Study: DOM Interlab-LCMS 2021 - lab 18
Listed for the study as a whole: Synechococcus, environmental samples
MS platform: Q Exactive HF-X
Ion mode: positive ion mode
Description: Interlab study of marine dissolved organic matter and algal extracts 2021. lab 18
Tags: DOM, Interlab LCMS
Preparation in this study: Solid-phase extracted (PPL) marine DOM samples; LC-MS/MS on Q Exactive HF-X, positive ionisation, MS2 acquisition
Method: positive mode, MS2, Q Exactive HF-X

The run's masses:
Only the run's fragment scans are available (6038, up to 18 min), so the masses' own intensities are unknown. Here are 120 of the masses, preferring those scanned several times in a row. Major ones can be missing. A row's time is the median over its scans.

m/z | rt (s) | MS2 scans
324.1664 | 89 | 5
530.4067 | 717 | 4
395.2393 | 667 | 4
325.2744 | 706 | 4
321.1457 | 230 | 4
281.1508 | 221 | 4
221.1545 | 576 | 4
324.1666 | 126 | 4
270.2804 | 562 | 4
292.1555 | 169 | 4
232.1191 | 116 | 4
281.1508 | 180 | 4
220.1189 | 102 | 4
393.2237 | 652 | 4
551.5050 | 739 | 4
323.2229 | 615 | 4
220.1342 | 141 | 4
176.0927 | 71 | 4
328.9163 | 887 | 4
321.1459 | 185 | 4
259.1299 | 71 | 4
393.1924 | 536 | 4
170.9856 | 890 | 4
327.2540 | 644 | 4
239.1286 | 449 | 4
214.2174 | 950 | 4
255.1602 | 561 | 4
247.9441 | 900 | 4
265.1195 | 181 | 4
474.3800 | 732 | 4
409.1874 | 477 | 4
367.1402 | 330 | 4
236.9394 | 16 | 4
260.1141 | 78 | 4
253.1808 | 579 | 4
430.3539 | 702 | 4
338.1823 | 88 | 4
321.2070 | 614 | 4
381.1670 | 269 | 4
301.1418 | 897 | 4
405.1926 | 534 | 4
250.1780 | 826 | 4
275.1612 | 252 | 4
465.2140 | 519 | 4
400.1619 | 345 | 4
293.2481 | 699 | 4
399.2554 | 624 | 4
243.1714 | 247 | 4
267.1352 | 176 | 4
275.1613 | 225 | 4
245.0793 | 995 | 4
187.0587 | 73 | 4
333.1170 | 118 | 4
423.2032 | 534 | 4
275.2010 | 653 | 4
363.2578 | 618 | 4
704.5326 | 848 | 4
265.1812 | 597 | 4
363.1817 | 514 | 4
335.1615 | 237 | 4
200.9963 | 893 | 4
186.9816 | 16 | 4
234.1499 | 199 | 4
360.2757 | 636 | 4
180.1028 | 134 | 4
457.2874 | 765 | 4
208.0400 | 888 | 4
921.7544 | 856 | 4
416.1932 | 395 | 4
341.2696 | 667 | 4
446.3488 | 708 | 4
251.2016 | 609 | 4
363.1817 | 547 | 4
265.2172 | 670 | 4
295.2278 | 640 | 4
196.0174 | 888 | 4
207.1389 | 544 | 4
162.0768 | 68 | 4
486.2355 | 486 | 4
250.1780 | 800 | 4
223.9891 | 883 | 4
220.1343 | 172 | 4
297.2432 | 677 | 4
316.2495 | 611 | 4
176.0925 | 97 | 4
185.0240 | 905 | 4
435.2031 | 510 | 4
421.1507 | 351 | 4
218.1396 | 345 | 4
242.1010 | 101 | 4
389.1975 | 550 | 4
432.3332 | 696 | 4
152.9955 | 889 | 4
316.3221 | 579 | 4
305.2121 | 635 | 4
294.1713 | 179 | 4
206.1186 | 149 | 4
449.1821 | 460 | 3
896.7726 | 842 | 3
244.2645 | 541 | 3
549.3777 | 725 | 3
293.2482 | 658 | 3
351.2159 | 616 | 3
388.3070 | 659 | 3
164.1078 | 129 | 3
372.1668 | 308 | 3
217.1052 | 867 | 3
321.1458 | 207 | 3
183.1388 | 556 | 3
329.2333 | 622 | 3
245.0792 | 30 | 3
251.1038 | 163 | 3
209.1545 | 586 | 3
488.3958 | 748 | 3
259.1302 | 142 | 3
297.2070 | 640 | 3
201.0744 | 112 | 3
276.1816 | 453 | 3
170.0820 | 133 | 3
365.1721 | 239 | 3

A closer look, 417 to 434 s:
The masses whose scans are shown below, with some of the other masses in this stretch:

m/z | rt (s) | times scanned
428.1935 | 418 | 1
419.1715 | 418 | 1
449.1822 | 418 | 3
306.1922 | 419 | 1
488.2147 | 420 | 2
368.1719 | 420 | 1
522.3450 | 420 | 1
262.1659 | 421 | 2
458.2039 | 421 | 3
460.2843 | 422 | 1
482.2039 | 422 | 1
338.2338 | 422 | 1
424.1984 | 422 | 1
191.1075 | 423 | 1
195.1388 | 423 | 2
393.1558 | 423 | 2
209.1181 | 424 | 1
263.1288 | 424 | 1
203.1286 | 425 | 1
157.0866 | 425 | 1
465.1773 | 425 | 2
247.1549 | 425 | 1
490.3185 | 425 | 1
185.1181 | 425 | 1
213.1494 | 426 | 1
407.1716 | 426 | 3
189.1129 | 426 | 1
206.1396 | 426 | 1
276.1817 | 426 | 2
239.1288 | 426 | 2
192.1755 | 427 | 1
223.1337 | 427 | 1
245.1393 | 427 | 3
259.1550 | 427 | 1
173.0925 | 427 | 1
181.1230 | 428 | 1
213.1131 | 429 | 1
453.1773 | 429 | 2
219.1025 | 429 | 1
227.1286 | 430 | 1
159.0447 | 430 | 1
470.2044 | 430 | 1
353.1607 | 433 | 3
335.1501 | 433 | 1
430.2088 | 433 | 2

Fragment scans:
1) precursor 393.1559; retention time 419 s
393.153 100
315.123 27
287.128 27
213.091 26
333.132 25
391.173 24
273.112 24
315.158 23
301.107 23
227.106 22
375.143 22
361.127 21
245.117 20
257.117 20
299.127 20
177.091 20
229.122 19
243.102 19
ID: Ion formula C20H25O8+; adduct and structure open.
Fragment ions: m/z 177.091 C11H13O2+; m/z 213.091 C14H13O2+; m/z 227.106 C15H15O2+; m/z 229.122 C15H17O2+; m/z 243.102 C15H15O3+; m/z 245.117 C15H17O3+; m/z 257.117 C16H17O3+; m/z 273.112 C16H17O4+; m/z 287.128 C17H19O4+; m/z 299.127 C18H19O4+ (C2H6O4 lost); m/z 301.107 C17H17O5+ (C3H8O3 lost); m/z 315.123 C18H19O5+ (C2H6O3 lost); m/z 315.158 C19H23O4+ (CH2O4 lost); m/z 333.132 C18H21O6+ (C2H4O2 lost); m/z 375.143 C20H23O7+ (H2O lost); m/z 393.153 precursor

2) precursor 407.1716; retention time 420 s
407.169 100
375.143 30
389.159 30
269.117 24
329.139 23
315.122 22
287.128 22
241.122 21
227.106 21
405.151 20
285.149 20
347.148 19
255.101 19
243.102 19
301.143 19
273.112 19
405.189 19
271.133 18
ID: Likely formula C21H26O8 ([M+H]+, ion C21H27O8+).
Fragment ions: m/z 227.106 C15H15O2+; m/z 241.122 C16H17O2+; m/z 243.102 C15H15O3+; m/z 255.101 C16H15O3+; m/z 269.117 C17H17O3+; m/z 271.133 C17H19O3+; m/z 273.112 C16H17O4+; m/z 285.149 C18H21O3+; m/z 287.128 C17H19O4+; m/z 301.143 C18H21O4+; m/z 315.122 C18H19O5+ (C3H8O3 lost); m/z 329.139 C19H21O5+ (C2H6O3 lost); m/z 347.148 C19H23O6+ (C2H4O2 lost); m/z 375.143 C20H23O7+ (CH4O lost); m/z 389.159 C21H25O7+ (H2O lost); m/z 407.169 precursor
Ranked candidates for C21H26O8 [M+H]+: Ailantinol A, COC(=O)C(C)C1CC(=O)OC2CC3C(C)=CC(=O)C(O)C3(C)C3C(=O)OCC213, p=30%; other, p=70%

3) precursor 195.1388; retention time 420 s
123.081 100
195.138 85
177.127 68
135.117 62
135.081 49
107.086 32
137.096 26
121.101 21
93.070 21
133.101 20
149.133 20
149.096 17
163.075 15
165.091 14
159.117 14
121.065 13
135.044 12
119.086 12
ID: Ion formula C12H19O2+; adduct and structure open.
Fragment ions: m/z 93.070 C7H9+; m/z 107.086 C8H11+ (C4H8O2 lost); m/z 119.086 C9H11+ (C3H8O2 lost); m/z 121.065 C8H9O+ (C4H10O lost); m/z 121.101 C9H13+ (C3H6O2 lost); m/z 123.081 C8H11O+ (C4H8O lost); m/z 133.101 C10H13+ (C2H6O2 lost); m/z 135.081 C9H11O+ (C3H8O lost); m/z 135.117 C10H15+ (C2H4O2 lost); m/z 137.096 C9H13O+ (C3H6O lost); m/z 149.096 C10H13O+ (C2H6O lost); m/z 149.133 C11H17+ (CH2O2 lost); m/z 159.117 C12H15+ (2 H2O lost); m/z 165.091 C10H13O2+ (C2H6 lost); m/z 177.127 C12H17O+ (H2O lost); m/z 195.138 precursor

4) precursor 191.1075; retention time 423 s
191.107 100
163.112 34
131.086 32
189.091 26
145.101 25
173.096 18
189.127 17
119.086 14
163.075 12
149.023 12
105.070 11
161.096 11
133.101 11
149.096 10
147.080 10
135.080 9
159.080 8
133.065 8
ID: Ion formula C12H15O2+; adduct and structure open.
Fragment ions: m/z 105.070 C8H9+ (C4H6O2 lost); m/z 119.086 C9H11+ (C3H4O2 lost); m/z 131.086 C10H11+ (C2H4O2 lost); m/z 133.065 C9H9O+ (C3H6O lost); m/z 133.101 C10H13+ (C2H2O2 lost); m/z 135.080 C9H11O+ (C3H4O lost); m/z 145.101 C11H13+ (CH2O2 lost); m/z 147.080 C10H11O+ (C2H4O lost); m/z 149.096 C10H13O+ (C2H2O lost); m/z 159.080 C11H11O+ (CH4O lost); m/z 161.096 C11H13O+ (CH2O lost); m/z 163.075 C10H11O2+ (C2H4 lost); m/z 163.112 C11H15O+ (CO lost); m/z 173.096 C12H13O+ (H2O lost); m/z 191.107 precursor

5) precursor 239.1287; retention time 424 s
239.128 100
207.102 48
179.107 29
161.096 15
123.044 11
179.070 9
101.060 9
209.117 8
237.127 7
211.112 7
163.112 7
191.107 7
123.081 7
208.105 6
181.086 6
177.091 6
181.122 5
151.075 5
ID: Likely formula C13H18O4 ([M+H]+, ion C13H19O4+).
Fragment ions: m/z 101.060 C5H9O2+; m/z 123.044 C7H7O2+; m/z 123.081 C8H11O+; m/z 151.075 C9H11O2+ (C4H8O2 lost); m/z 161.096 C11H13O+ (C2H6O3 lost); m/z 163.112 C11H15O+ (C2H4O3 lost); m/z 177.091 C11H13O2+ (C2H6O2 lost); m/z 179.070 C10H11O3+ (C3H8O lost); m/z 179.107 C11H15O2+ (C2H4O2 lost); m/z 181.086 C10H13O3+ (C3H6O lost); m/z 181.122 C11H17O2+ (C2H2O2 lost); m/z 191.107 C12H15O2+ (CH4O2 lost); m/z 207.102 C12H15O3+ (CH4O lost); m/z 209.117 C12H17O3+ (CH2O lost); m/z 239.128 precursor

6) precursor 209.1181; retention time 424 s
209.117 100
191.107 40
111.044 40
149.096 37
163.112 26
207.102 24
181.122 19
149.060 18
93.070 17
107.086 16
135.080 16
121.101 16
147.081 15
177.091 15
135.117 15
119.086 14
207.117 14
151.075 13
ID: Ion formula C12H17O3+; adduct and structure open.
Fragment ions: m/z 93.070 C7H9+; m/z 107.086 C8H11+; m/z 111.044 C6H7O2+ (C6H10O lost); m/z 119.086 C9H11+ (C3H6O3 lost); m/z 121.101 C9H13+ (C3H4O3 lost); m/z 135.080 C9H11O+ (C3H6O2 lost); m/z 135.117 C10H15+ (C2H2O3 lost); m/z 147.081 C10H11O+ (C2H6O2 lost); m/z 149.060 C9H9O2+ (C3H8O lost); m/z 149.096 C10H13O+ (C2H4O2 lost); m/z 151.075 C9H11O2+ (C3H6O lost); m/z 163.112 C11H15O+ (CH2O2 lost); m/z 177.091 C11H13O2+ (CH4O lost); m/z 181.122 C11H17O2+ (CO lost); m/z 191.107 C12H15O2+ (H2O lost); m/z 209.117 precursor

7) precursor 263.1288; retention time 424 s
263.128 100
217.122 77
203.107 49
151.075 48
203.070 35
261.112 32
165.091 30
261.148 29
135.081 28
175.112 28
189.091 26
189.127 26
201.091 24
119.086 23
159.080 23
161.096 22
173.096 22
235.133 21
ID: Ion formula C15H19O4+; adduct and structure open.
Fragment ions: m/z 119.086 C9H11+; m/z 135.081 C9H11O+; m/z 151.075 C9H11O2+; m/z 159.080 C11H11O+; m/z 161.096 C11H13O+; m/z 165.091 C10H13O2+ (C5H6O2 lost); m/z 173.096 C12H13O+ (C3H6O3 lost); m/z 175.112 C12H15O+ (C3H4O3 lost); m/z 189.091 C12H13O2+ (C3H6O2 lost); m/z 189.127 C13H17O+ (C2H2O3 lost); m/z 201.091 C13H13O2+ (C2H6O2 lost); m/z 203.070 C12H11O3+ (C3H8O lost); m/z 203.107 C13H15O2+ (C2H4O2 lost); m/z 217.122 C14H17O2+ (CH2O2 lost); m/z 235.133 C14H19O3+ (CO lost); m/z 263.128 precursor

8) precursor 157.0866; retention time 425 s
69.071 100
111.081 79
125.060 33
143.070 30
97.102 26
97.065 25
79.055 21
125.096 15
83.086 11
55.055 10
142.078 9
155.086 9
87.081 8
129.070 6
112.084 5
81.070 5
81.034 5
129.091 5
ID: Ion formula C8H13O3+; adduct and structure open. Possibly formed in the source.
Fragment ions: m/z 55.055 C4H7+; m/z 69.071 C5H9+ (C3H4O3 lost); m/z 79.055 C6H7+ (C2H6O3 lost); m/z 81.034 C5H5O+ (C3H8O2 lost); m/z 81.070 C6H9+ (C2H4O3 lost); m/z 83.086 C6H11+ (C2H2O3 lost); m/z 87.081 C5H11O+ (C3H2O2 lost); m/z 97.065 C6H9O+ (C2H4O2 lost); m/z 111.081 C7H11O+ (CH2O2 lost); m/z 125.060 C7H9O2+ (CH4O lost); m/z 129.091 C7H13O2+ (CO lost); m/z 143.070 C7H11O3+ (CH2 lost)

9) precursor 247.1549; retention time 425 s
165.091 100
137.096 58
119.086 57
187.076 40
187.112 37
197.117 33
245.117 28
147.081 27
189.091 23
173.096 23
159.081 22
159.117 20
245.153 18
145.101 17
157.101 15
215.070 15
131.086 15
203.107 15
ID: Likely formula C12H22O5 ([M+H]+, ion C12H23O5+).
Fragment ions: m/z 119.086 C9H11+; m/z 131.086 C10H11+; m/z 137.096 C9H13O+; m/z 145.101 C11H13+; m/z 147.081 C10H11O+; m/z 157.101 C12H13+; m/z 159.081 C11H11O+; m/z 165.091 C10H13O2+; m/z 197.117 C11H17O3+

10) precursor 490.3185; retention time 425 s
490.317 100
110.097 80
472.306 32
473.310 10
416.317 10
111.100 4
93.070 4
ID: Ion formula C28H44NO6+; adduct and structure open.
Fragment ions: m/z 93.070 C7H9+; m/z 110.097 C7H12N+; m/z 416.317 C26H42NO3+ (C2H2O3 lost); m/z 472.306 C28H42NO5+ (H2O lost); m/z 490.317 precursor

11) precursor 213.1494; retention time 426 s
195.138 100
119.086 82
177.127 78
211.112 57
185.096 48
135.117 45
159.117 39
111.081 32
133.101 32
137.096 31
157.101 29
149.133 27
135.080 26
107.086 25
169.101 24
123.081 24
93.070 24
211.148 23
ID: Ion formula C12H21O3+; adduct and structure open.
Fragment ions: m/z 93.070 C7H9+; m/z 107.086 C8H11+; m/z 111.081 C7H11O+; m/z 119.086 C9H11+; m/z 123.081 C8H11O+ (C4H10O2 lost); m/z 133.101 C10H13+; m/z 135.080 C9H11O+; m/z 135.117 C10H15+ (C2H6O3 lost); m/z 137.096 C9H13O+ (C3H8O2 lost); m/z 149.133 C11H17+ (CH2O2 + H2O lost); m/z 159.117 C12H15+ (3 H2O lost); m/z 177.127 C12H17O+ (2 H2O lost); m/z 195.138 C12H19O2+ (H2O lost)

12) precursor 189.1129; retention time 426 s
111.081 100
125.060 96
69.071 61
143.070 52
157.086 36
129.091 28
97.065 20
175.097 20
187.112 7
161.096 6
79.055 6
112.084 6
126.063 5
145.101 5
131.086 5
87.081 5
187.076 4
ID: Likely formula C9H16O4 ([M+H]+, ion C9H17O4+).
Fragment ions: m/z 69.071 C5H9+; m/z 79.055 C6H7+; m/z 87.081 C5H11O+; m/z 97.065 C6H9O+ (C3H8O3 lost); m/z 111.081 C7H11O+ (C2H6O3 lost); m/z 125.060 C7H9O2+; m/z 129.091 C7H13O2+ (C2H4O2 lost); m/z 143.070 C7H11O3+ (C2H6O lost); m/z 157.086 C8H13O3+ (CH4O lost); m/z 175.097 C8H15O4+ (CH2 lost)

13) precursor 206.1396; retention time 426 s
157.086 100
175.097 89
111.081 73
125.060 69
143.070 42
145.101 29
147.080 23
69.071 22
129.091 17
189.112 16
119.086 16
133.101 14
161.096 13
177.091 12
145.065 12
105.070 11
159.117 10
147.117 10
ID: Comes out with scan 12, and together they fit one molecule, C9H16O4, as [M+H]+ there and [M+NH4]+ here. The ion is then C9H20NO4+.
Fragment ions: m/z 69.071 C5H9+; m/z 105.070 C8H9+; m/z 111.081 C7H11O+; m/z 125.060 C7H9O2+; m/z 129.091 C7H13O2+ (C2H7NO2 lost); m/z 143.070 C7H11O3+; m/z 157.086 C8H13O3+; m/z 175.097 C8H15O4+ (CH5N lost); m/z 189.112 C9H17O4+ (NH3 lost)
Ranked candidates for C9H16O4 [M+NH4]+: Dimethyl pimelate, COC(=O)CCCCCC(=O)OC, p=7%; Azelaic acid, O=C(O)CCCCCCCC(=O)O, p=4%; dimethyl 2-butylpropanedioate, CCCCC(C(=O)OC)C(=O)OC, p=3%; other, p=86%

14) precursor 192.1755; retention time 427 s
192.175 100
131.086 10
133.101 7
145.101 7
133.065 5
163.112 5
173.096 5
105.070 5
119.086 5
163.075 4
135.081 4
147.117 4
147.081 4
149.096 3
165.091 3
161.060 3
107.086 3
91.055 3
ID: Best ion formula, uncertain: C13H22N+.

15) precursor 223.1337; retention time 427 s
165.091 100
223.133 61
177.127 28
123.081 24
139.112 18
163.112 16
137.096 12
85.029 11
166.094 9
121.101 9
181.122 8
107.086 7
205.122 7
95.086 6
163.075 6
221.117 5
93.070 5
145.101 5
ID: Ion formula C13H19O3+; adduct and structure open.
Fragment ions: m/z 85.029 C4H5O2+; m/z 93.070 C7H9+; m/z 95.086 C7H11+; m/z 107.086 C8H11+; m/z 121.101 C9H13+; m/z 123.081 C8H11O+; m/z 137.096 C9H13O+ (C4H6O2 lost); m/z 139.112 C9H15O+ (C4H4O2 lost); m/z 145.101 C11H13+ (C2H6O3 lost); m/z 163.075 C10H11O2+ (C3H8O lost); m/z 163.112 C11H15O+ (C2H4O2 lost); m/z 165.091 C10H13O2+ (C3H6O lost); m/z 177.127 C12H17O+ (CH2O2 lost); m/z 181.122 C11H17O2+ (C2H2O lost); m/z 205.122 C13H17O2+ (H2O lost); m/z 223.133 precursor

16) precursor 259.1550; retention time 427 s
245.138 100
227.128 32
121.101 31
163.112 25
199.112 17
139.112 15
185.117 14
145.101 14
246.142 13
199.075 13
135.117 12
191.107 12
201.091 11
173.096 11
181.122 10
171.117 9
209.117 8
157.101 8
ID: Likely formula C13H22O5 ([M+H]+, ion C13H23O5+).
Fragment ions: m/z 121.101 C9H13+; m/z 135.117 C10H15+; m/z 139.112 C9H15O+; m/z 145.101 C11H13+; m/z 157.101 C12H13+; m/z 163.112 C11H15O+; m/z 173.096 C12H13O+; m/z 181.122 C11H17O2+ (C2H6O3 lost); m/z 185.117 C10H17O3+ (C3H6O2 lost); m/z 191.107 C12H15O2+; m/z 209.117 C12H17O3+; m/z 227.128 C12H19O4+ (CH4O lost); m/z 245.138 C12H21O5+ (CH2 lost)

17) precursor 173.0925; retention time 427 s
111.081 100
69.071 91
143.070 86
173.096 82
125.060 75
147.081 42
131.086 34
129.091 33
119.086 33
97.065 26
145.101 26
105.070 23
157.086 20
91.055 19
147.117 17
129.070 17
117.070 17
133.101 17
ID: Formula candidates: C7H13N2O3+ 0.81. The first would be C7H12N2O3 as [M+H]+. Assuming C7H13N2O3+: assigned ions: 97.065 C6H9O+, 69.071 C5H9+. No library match.

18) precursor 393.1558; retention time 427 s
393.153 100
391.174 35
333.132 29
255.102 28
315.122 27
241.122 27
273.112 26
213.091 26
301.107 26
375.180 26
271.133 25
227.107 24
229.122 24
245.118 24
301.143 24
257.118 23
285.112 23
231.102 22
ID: Likely formula C20H24O8 ([M+H]+, ion C20H25O8+).
Fragment ions: m/z 213.091 C14H13O2+; m/z 227.107 C15H15O2+; m/z 229.122 C15H17O2+; m/z 231.102 C14H15O3+; m/z 241.122 C16H17O2+; m/z 245.118 C15H17O3+; m/z 255.102 C16H15O3+; m/z 257.118 C16H17O3+; m/z 271.133 C17H19O3+; m/z 273.112 C16H17O4+; m/z 285.112 C17H17O4+; m/z 301.107 C17H17O5+ (C3H8O3 lost); m/z 301.143 C18H21O4+ (C2H4O4 lost); m/z 315.122 C18H19O5+ (C2H6O3 lost); m/z 393.153 precursor

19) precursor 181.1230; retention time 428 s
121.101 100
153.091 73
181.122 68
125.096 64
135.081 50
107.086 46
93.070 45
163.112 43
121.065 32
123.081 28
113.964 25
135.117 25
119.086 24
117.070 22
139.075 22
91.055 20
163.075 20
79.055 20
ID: Ion formula C11H17O2+; adduct and structure open.
Fragment ions: m/z 79.055 C6H7+; m/z 91.055 C7H7+ (C4H10O2 lost); m/z 93.070 C7H9+ (C4H8O2 lost); m/z 107.086 C8H11+ (C3H6O2 lost); m/z 117.070 C9H9+; m/z 119.086 C9H11+ (C2H6O2 lost); m/z 121.065 C8H9O+ (C3H8O lost); m/z 121.101 C9H13+ (C2H4O2 lost); m/z 123.081 C8H11O+ (C3H6O lost); m/z 125.096 C8H13O+ (C3H4O lost); m/z 135.081 C9H11O+ (C2H6O lost); m/z 135.117 C10H15+ (CH2O2 lost); m/z 139.075 C8H11O2+ (C3H6 lost); m/z 153.091 C9H13O2+ (C2H4 lost); m/z 163.112 C11H15O+ (H2O lost); m/z 181.122 precursor

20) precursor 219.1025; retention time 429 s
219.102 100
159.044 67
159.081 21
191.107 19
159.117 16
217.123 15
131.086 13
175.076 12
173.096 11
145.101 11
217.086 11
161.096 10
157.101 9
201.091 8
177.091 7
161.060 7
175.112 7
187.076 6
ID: Ion formula C13H15O3+; adduct and structure open.
Fragment ions: m/z 131.086 C10H11+ (C3H4O3 lost); m/z 145.101 C11H13+ (C2H2O3 lost); m/z 157.101 C12H13+ (CH2O3 lost); m/z 159.044 C10H7O2+ (C3H8O lost); m/z 159.081 C11H11O+ (C2H4O2 lost); m/z 161.060 C10H9O2+ (C3H6O lost); m/z 161.096 C11H13O+ (C2H2O2 lost); m/z 173.096 C12H13O+ (CH2O2 lost); m/z 175.076 C11H11O2+ (C2H4O lost); m/z 175.112 C12H15O+ (CO2 lost); m/z 177.091 C11H13O2+ (C2H2O lost); m/z 187.076 C12H11O2+ (CH4O lost); m/z 191.107 C12H15O2+ (CO lost); m/z 201.091 C13H13O2+ (H2O lost); m/z 219.102 precursor

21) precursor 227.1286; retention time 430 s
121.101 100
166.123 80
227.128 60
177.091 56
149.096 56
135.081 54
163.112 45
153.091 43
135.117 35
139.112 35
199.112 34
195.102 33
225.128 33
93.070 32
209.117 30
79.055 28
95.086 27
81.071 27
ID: Likely formula C12H18O4 ([M+H]+, ion C12H19O4+).
Fragment ions: m/z 79.055 C6H7+; m/z 81.071 C6H9+; m/z 93.070 C7H9+; m/z 95.086 C7H11+; m/z 121.101 C9H13+; m/z 135.081 C9H11O+ (C3H8O3 lost); m/z 135.117 C10H15+ (C2H4O4 lost); m/z 139.112 C9H15O+ (C3H4O3 lost); m/z 149.096 C10H13O+ (C2H6O3 lost); m/z 153.091 C9H13O2+ (C3H6O2 lost); m/z 163.112 C11H15O+ (CH2O2 + H2O lost); m/z 177.091 C11H13O2+; m/z 195.102 C11H15O3+ (CH4O lost); m/z 209.117 C12H17O3+ (H2O lost); m/z 227.128 precursor

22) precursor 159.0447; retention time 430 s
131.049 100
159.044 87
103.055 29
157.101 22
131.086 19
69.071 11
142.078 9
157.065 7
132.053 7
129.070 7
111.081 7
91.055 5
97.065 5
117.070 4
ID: Ion formula C10H7O2+; adduct and structure open.
Fragment ions: m/z 103.055 C8H7+ (C2O2 lost); m/z 131.049 C9H7O+ (CO lost); m/z 159.044 precursor
Ranked candidates for C10H6O2 [M+H]+: 1,2-Naphthoquinone, O=C1C=Cc2ccccc2C1=O, p=6%; 1,4-Naphthoquinone, O=C1C=CC(=O)c2ccccc21, p=6%; other, p=88%

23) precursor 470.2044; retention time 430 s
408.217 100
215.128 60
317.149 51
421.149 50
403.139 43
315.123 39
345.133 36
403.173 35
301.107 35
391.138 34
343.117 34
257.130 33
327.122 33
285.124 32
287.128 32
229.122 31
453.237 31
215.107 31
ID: Formula: undetermined. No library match.

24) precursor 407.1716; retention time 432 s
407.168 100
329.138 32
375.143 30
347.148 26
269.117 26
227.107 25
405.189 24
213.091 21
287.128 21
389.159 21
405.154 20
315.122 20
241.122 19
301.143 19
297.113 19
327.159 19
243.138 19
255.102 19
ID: Likely formula C21H26O8 ([M+H]+, ion C21H27O8+).
Fragment ions: m/z 213.091 C14H13O2+; m/z 227.107 C15H15O2+; m/z 241.122 C16H17O2+; m/z 243.138 C16H19O2+; m/z 255.102 C16H15O3+; m/z 269.117 C17H17O3+; m/z 287.128 C17H19O4+; m/z 297.113 C18H17O4+; m/z 301.143 C18H21O4+; m/z 315.122 C18H19O5+ (C3H8O3 lost); m/z 327.159 C20H23O4+ (CH4O4 lost); m/z 329.138 C19H21O5+ (C2H6O3 lost); m/z 347.148 C19H23O6+ (C2H4O2 lost); m/z 375.143 C20H23O7+ (CH4O lost); m/z 389.159 C21H25O7+ (H2O lost); m/z 407.168 precursor

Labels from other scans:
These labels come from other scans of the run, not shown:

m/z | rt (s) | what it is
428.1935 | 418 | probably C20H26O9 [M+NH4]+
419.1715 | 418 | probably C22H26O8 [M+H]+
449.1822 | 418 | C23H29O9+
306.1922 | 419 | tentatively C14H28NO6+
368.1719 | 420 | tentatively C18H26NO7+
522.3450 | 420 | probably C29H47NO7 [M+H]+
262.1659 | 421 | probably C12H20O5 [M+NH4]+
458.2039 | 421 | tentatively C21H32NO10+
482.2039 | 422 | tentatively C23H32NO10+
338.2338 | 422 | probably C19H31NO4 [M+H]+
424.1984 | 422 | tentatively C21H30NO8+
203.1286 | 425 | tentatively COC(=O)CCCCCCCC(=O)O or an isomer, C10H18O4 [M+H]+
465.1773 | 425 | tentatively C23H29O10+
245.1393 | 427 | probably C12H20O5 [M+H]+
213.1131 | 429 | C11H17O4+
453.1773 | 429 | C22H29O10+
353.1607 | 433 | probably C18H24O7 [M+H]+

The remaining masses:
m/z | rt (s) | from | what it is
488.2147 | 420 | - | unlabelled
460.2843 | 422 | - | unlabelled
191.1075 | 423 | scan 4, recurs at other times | C12H15O2+ (perhaps background, or a peak's tail)
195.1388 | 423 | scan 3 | C12H19O2+
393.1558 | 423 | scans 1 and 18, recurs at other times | probably C20H24O8 [M+H]+ (perhaps background, or a peak's tail)
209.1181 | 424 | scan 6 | C12H17O3+
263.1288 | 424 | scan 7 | C15H19O4+
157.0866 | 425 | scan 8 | C8H13O3+
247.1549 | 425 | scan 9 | probably C12H22O5 [M+H]+
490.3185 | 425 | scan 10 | C28H44NO6+
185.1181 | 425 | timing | probably [M+H-H2O]+ of the molecule that gives 203.1286 (tentatively COC(=O)CCCCCCCC(=O)O or an isomer)
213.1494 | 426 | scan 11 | C12H21O3+
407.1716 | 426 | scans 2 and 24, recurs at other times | probably C21H26O8 [M+H]+ (perhaps background, or a peak's tail)
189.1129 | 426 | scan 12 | probably C9H16O4 [M+H]+
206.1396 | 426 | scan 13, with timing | probably [M+NH4]+ of the molecule that gives 189.1129 (C9H16O4)
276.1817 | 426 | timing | probably [M+NH4]+ of the molecule that gives 259.1550 (C13H22O5)
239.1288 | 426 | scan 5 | probably C13H18O4 [M+H]+
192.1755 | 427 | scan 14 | tentatively C13H22N+
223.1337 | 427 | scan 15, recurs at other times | C13H19O3+ (perhaps background, or a peak's tail)
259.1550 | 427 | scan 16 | probably C13H22O5 [M+H]+
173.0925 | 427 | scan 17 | unlabelled
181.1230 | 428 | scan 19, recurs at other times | C11H17O2+ (perhaps background, or a peak's tail)
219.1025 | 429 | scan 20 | C13H15O3+
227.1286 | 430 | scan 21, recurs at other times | probably C12H18O4 [M+H]+ (perhaps background, or a peak's tail)
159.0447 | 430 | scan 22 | C10H7O2+
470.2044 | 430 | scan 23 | unlabelled
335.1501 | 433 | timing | probably [M+H-H2O]+ of the molecule that gives 353.1607 (C18H24O7)
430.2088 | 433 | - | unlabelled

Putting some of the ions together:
- At 425 s, 2 masses probably come from one molecule, tentatively COC(=O)CCCCCCCC(=O)O or an isomer (C10H18O4): 203.1286 [M+H]+ and 185.1181 [M+H-H2O]+.
- At 426 s, 2 masses probably come from one molecule, C9H16O4: 189.1129 [M+H]+ and 206.1396 [M+NH4]+.
- At 427 s, 2 masses probably come from one molecule, C13H22O5: 259.1550 [M+H]+ and 276.1817 [M+NH4]+.
- At 433 s, 2 masses probably come from one molecule, C18H24O7: 353.1607 [M+H]+ and 335.1501 [M+H-H2O]+.